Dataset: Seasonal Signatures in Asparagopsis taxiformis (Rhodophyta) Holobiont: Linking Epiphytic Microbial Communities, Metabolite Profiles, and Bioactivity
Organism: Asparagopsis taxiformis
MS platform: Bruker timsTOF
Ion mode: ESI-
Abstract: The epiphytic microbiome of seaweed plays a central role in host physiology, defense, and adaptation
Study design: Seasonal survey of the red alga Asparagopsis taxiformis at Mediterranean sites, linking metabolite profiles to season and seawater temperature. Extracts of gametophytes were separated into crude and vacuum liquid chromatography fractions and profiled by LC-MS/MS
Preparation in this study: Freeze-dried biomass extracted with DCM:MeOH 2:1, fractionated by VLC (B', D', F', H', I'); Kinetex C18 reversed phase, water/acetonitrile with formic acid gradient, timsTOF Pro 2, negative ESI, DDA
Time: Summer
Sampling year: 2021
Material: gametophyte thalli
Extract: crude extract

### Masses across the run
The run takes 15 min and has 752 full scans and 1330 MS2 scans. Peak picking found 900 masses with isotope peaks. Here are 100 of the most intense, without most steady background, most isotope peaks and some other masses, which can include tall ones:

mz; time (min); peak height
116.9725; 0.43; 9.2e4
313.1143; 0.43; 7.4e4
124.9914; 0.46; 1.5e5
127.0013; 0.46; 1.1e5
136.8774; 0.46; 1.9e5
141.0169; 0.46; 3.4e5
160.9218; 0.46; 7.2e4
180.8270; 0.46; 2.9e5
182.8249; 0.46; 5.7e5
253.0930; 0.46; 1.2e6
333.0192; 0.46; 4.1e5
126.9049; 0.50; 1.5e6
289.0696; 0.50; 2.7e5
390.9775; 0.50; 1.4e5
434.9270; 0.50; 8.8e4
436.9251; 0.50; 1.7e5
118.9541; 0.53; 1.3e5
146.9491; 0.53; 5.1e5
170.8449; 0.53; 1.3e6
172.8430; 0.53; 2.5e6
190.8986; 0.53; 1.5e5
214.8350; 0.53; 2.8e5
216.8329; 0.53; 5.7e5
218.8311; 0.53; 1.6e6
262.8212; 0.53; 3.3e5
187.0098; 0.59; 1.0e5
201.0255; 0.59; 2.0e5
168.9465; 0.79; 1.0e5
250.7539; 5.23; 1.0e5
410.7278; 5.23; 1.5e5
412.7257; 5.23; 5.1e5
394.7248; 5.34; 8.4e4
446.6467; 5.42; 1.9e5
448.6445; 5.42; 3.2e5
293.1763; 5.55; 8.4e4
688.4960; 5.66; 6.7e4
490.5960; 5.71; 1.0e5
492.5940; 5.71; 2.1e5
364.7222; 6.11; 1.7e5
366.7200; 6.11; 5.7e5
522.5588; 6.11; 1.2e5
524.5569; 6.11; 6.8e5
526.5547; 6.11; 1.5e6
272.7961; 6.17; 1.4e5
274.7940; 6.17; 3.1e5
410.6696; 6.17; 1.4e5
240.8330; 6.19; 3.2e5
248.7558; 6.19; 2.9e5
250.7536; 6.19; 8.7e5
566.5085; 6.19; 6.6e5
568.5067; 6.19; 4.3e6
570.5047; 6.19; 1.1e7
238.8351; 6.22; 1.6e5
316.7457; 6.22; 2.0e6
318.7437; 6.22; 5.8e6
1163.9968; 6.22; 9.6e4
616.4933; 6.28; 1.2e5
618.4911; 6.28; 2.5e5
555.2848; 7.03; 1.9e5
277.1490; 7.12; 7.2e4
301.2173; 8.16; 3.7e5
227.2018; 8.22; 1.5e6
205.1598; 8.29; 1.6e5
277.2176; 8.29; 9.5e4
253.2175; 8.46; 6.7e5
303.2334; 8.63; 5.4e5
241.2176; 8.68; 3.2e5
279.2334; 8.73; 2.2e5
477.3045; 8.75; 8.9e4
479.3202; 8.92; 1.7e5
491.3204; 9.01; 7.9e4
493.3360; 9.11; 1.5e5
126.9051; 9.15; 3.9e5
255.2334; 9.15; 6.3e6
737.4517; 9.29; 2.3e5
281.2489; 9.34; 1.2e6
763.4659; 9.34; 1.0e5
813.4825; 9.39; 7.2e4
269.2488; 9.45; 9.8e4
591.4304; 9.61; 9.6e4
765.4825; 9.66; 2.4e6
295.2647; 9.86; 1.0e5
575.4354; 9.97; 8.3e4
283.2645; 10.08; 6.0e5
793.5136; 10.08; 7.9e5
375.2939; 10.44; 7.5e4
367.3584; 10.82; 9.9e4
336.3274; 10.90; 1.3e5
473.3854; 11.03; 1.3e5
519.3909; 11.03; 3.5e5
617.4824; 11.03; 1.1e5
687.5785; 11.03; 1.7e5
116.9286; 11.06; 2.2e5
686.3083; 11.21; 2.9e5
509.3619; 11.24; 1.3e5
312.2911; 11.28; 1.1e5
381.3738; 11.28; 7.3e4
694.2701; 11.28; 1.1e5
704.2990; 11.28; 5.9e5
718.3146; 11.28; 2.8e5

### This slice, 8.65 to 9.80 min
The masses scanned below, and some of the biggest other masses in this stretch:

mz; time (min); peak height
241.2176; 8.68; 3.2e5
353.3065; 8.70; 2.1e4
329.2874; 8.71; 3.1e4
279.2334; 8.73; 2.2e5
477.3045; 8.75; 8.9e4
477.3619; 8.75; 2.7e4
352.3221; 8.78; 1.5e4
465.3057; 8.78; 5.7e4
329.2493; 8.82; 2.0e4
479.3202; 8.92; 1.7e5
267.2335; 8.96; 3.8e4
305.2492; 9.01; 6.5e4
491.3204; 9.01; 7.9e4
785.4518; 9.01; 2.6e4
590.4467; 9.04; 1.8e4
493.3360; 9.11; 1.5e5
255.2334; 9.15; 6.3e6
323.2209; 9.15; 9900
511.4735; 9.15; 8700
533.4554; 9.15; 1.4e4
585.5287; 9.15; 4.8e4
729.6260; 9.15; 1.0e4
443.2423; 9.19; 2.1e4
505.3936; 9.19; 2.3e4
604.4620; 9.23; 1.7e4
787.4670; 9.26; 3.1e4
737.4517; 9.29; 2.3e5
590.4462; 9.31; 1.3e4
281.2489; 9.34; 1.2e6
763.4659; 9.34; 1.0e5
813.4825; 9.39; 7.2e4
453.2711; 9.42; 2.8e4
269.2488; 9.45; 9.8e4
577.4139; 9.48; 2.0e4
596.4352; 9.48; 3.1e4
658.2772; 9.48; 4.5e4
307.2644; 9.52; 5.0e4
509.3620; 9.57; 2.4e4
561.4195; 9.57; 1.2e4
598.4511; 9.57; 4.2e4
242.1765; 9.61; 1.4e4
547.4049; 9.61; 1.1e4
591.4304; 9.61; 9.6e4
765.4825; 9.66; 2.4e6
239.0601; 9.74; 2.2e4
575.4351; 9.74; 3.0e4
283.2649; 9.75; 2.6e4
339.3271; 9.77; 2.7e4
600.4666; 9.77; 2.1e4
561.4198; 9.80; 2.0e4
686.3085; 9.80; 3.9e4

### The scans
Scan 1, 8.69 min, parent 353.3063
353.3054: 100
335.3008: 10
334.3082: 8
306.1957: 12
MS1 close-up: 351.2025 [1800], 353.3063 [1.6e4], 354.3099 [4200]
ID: Tentative composition C22H41O3-.

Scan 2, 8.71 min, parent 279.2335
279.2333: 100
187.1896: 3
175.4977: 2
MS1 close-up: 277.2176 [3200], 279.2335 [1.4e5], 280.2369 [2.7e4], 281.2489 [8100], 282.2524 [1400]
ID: Tentative composition C18H31O2-. A better scan would help confirm this.

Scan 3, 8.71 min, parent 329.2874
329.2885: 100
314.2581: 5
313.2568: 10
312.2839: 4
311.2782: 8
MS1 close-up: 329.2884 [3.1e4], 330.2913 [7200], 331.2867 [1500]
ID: Tentative composition C20H41OS-. A better scan would help confirm this.
Annotated peaks: 329.2885: C20H41OS- precursor; 313.2568: C19H37OS- (loss of CH4); 311.2782: C20H39S- (loss of H2O)

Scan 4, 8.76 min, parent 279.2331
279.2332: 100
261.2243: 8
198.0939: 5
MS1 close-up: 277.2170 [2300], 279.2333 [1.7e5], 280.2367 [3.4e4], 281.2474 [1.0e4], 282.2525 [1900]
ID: Composition C18H31O2-; not identified further. A better scan would help confirm this.

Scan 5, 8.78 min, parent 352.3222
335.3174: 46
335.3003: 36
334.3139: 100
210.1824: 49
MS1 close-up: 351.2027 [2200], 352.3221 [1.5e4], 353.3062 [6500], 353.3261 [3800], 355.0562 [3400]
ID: Composition C22H42NO2-; not identified further. A better scan would help confirm this.

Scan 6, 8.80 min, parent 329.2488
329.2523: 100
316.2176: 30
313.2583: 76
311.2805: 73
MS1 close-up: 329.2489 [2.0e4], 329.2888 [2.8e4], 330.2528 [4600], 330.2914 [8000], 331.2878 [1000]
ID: Tentative composition C22H33O2-. The spectrum may be mixed.

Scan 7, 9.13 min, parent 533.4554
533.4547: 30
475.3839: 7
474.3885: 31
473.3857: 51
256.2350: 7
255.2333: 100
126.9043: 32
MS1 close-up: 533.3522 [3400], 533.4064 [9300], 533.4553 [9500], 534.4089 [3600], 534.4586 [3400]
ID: Composition C32H62NaO4-; not identified further. This ion alone may not settle the call. The spectrum may be mixed.

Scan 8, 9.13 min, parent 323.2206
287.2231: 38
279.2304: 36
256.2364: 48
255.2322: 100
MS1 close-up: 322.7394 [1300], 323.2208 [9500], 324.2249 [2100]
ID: Composition C17H32NaO4-; not identified further. This ion alone may not settle the call.
Annotated peaks: 287.2231: C16H31O4- (loss of CHNa); 279.2304: C16H32NaO2- (loss of CO2); 255.2322: C16H31O2- (loss of CHNaO2)

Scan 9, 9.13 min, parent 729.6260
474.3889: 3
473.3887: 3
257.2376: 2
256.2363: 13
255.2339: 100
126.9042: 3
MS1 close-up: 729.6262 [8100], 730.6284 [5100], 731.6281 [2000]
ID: Ranked ion formulas (unconfirmed): C43H85O8- 0.50. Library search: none.

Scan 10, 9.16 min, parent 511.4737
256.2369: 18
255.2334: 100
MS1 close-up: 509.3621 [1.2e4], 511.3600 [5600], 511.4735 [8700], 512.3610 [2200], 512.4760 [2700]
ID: Composition C32H63O4-; not identified further.
Annotated peaks: 255.2334: C16H31O2-

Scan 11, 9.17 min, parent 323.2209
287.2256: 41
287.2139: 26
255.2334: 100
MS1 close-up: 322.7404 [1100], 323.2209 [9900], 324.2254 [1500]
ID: Composition C17H32NaO4-; not identified further. This ion alone may not settle the call.
Annotated peaks: 255.2334: C16H31O2- (loss of CHNaO2)

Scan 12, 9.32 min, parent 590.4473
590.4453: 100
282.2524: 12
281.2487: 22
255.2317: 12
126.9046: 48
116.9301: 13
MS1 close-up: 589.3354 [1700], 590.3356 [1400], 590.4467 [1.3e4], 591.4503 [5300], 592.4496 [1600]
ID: Composition C32H64NO6S-; not identified further. A better scan would help confirm this.

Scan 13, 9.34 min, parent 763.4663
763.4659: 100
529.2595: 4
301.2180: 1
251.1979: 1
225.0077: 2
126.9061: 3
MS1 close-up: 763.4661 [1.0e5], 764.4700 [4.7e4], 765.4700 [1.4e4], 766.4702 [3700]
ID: [M-H]- of SQDG 30:1, C39H72O12S (rule-based lipid annotation). Sum composition; the individual chains are not resolved.
Annotated peaks: 763.4659: C39H71O12S- precursor; 301.2180: C20H29O2-; 225.0077: C6H9O7S-

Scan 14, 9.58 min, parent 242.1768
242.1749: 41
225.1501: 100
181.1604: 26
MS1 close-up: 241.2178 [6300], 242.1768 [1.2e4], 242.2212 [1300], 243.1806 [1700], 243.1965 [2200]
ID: Likely formula C13H25NO3 ([M-H]-, ion C13H24NO3-). Class: Fatty Acyls.
Candidates for C13H25NO3 [M-H]-, with the chance of each: 13-amino-13-oxotridecanoic acid, NC(=O)CCCCCCCCCCCC(=O)O (in silico): 17%; not listed: 83%
Annotated peaks: 242.1749: C13H24NO3- precursor; 225.1501: C13H21O3- (loss of NH3); 181.1604: C12H21O- (loss of CH3NO2)

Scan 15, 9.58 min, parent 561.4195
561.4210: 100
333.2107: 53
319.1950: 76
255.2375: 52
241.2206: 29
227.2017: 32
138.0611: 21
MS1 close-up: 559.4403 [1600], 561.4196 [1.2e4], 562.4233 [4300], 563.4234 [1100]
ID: Tentative composition C31H61O6S-.
Annotated peaks: 561.4210: C31H61O6S- precursor; 333.2107: C17H33O4S-; 319.1950: C16H31O4S-; 227.2017: C14H27O2-

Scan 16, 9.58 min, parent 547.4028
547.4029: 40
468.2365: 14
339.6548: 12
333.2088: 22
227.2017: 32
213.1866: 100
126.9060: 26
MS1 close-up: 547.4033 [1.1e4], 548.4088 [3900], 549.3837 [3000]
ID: Ranked ion formulas (unconfirmed): C34H51N4O2- 0.17. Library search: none.

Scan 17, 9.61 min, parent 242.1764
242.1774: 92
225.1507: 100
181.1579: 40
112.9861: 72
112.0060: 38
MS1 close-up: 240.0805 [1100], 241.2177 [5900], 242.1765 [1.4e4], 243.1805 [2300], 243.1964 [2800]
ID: Composition C13H24NO3-; not identified further.

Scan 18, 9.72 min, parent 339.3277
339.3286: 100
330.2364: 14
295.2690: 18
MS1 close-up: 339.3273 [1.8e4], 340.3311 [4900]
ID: Composition C22H43O2-; not identified further. A better scan would help confirm this.

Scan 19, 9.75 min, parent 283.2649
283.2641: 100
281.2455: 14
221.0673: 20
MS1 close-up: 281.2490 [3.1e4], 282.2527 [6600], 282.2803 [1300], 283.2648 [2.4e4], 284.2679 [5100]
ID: Composition C18H35O2-; not identified further. A better scan would help confirm this.

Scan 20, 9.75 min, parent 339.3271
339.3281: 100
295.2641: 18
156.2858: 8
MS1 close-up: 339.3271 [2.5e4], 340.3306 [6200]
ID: Likely formula C22H44O2 ([M-H]-, ion C22H43O2-). A better scan would help confirm this.
Candidates for C22H44O2 [M-H]-, with the chance of each: behenic-acid, CCCCCCCCCCCCCCCCCCCCCC(=O)O: 39%; not listed: 61%
Annotated peaks: 339.3281: C22H43O2- precursor; 295.2641: C19H35O2- (loss of C3H8)

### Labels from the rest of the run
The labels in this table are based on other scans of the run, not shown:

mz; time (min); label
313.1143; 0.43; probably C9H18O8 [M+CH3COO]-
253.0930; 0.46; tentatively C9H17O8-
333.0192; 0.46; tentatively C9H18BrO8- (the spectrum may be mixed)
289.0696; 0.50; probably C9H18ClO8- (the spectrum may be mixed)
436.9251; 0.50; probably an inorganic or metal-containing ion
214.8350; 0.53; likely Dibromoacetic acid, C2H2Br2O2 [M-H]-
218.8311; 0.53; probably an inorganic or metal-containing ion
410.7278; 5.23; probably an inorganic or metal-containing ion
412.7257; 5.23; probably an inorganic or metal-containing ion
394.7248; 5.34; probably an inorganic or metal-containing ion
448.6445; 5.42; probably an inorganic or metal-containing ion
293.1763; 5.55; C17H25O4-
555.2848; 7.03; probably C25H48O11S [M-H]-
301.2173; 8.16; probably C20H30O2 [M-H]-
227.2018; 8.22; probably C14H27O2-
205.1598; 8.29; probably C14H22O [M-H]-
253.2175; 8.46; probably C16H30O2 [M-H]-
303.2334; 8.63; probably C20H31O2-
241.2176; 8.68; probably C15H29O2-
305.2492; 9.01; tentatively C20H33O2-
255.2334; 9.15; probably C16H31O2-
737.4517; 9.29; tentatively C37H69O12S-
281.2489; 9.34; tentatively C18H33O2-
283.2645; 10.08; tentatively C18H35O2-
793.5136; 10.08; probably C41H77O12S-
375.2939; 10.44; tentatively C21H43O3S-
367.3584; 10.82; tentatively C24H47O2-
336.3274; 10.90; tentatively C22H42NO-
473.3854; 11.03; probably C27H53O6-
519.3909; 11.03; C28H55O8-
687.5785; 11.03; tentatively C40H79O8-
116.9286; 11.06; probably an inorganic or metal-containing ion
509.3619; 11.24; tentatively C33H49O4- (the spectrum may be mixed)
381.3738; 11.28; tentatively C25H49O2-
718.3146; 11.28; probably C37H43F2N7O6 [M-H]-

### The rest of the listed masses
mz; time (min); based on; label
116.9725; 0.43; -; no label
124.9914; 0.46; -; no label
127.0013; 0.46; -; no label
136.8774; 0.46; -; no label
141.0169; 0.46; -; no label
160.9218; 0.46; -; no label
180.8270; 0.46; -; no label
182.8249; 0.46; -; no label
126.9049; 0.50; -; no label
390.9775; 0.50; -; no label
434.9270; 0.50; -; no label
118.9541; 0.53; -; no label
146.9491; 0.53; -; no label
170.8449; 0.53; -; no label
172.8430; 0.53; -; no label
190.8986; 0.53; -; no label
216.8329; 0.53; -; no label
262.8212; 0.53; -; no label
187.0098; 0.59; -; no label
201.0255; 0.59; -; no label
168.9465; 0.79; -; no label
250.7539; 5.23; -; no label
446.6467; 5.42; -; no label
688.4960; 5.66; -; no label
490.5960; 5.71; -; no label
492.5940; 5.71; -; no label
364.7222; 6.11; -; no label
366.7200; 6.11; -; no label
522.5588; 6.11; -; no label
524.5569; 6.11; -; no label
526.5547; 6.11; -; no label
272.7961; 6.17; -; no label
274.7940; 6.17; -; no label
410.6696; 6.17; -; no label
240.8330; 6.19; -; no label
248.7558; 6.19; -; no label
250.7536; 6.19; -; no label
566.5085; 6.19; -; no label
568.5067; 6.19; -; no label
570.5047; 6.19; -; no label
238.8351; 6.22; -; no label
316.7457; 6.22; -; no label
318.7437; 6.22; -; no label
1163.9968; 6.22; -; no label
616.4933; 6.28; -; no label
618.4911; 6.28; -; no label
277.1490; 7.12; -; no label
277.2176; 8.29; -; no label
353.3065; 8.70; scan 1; tentatively C22H41O3-
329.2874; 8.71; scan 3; tentatively C20H41OS-
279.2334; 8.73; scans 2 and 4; tentatively C18H31O2-
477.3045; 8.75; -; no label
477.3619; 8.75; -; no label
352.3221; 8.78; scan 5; probably C22H42NO2-
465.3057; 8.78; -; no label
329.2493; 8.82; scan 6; tentatively C22H33O2- (the spectrum may be mixed)
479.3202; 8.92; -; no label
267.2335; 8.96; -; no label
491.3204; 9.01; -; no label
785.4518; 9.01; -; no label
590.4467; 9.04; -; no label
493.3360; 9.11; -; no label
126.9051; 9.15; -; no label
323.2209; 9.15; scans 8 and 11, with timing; probably [M-H+HCOONa]- of the molecule that gives 255.2334 (C16H32O2)
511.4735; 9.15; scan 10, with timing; probably [2M-H]- of the molecule that gives 255.2334 (C16H32O2)
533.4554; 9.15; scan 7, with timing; probably [2M+Na-2H]- of the molecule that gives 255.2334 (C16H32O2)
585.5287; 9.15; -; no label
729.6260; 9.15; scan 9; no label
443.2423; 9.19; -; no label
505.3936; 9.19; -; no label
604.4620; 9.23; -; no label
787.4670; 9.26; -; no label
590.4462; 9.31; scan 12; probably C32H64NO6S-
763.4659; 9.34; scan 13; SQDG 30:1, C39H72O12S [M-H]-
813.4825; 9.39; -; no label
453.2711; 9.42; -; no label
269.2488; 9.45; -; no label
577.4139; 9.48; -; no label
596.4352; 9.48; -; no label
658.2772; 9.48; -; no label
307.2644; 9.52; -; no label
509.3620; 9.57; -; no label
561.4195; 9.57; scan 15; tentatively C31H61O6S-
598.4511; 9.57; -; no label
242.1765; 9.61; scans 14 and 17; probably C13H25NO3 [M-H]-
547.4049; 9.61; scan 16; no label
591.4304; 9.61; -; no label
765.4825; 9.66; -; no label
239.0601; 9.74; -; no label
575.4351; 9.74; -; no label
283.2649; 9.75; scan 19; probably C18H35O2-
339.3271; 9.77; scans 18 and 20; probably C22H44O2 [M-H]-
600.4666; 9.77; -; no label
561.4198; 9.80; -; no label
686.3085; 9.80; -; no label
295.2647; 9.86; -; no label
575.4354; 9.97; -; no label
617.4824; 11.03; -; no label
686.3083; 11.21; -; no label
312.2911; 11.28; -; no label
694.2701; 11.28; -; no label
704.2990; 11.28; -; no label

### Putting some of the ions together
- At 9.15 min, 4 masses probably come from one molecule, C16H32O2: 255.2334 [M-H]-, 323.2209 [M-H+HCOONa]-, 511.4735 [2M-H]- and 533.4554 [2M+Na-2H]-.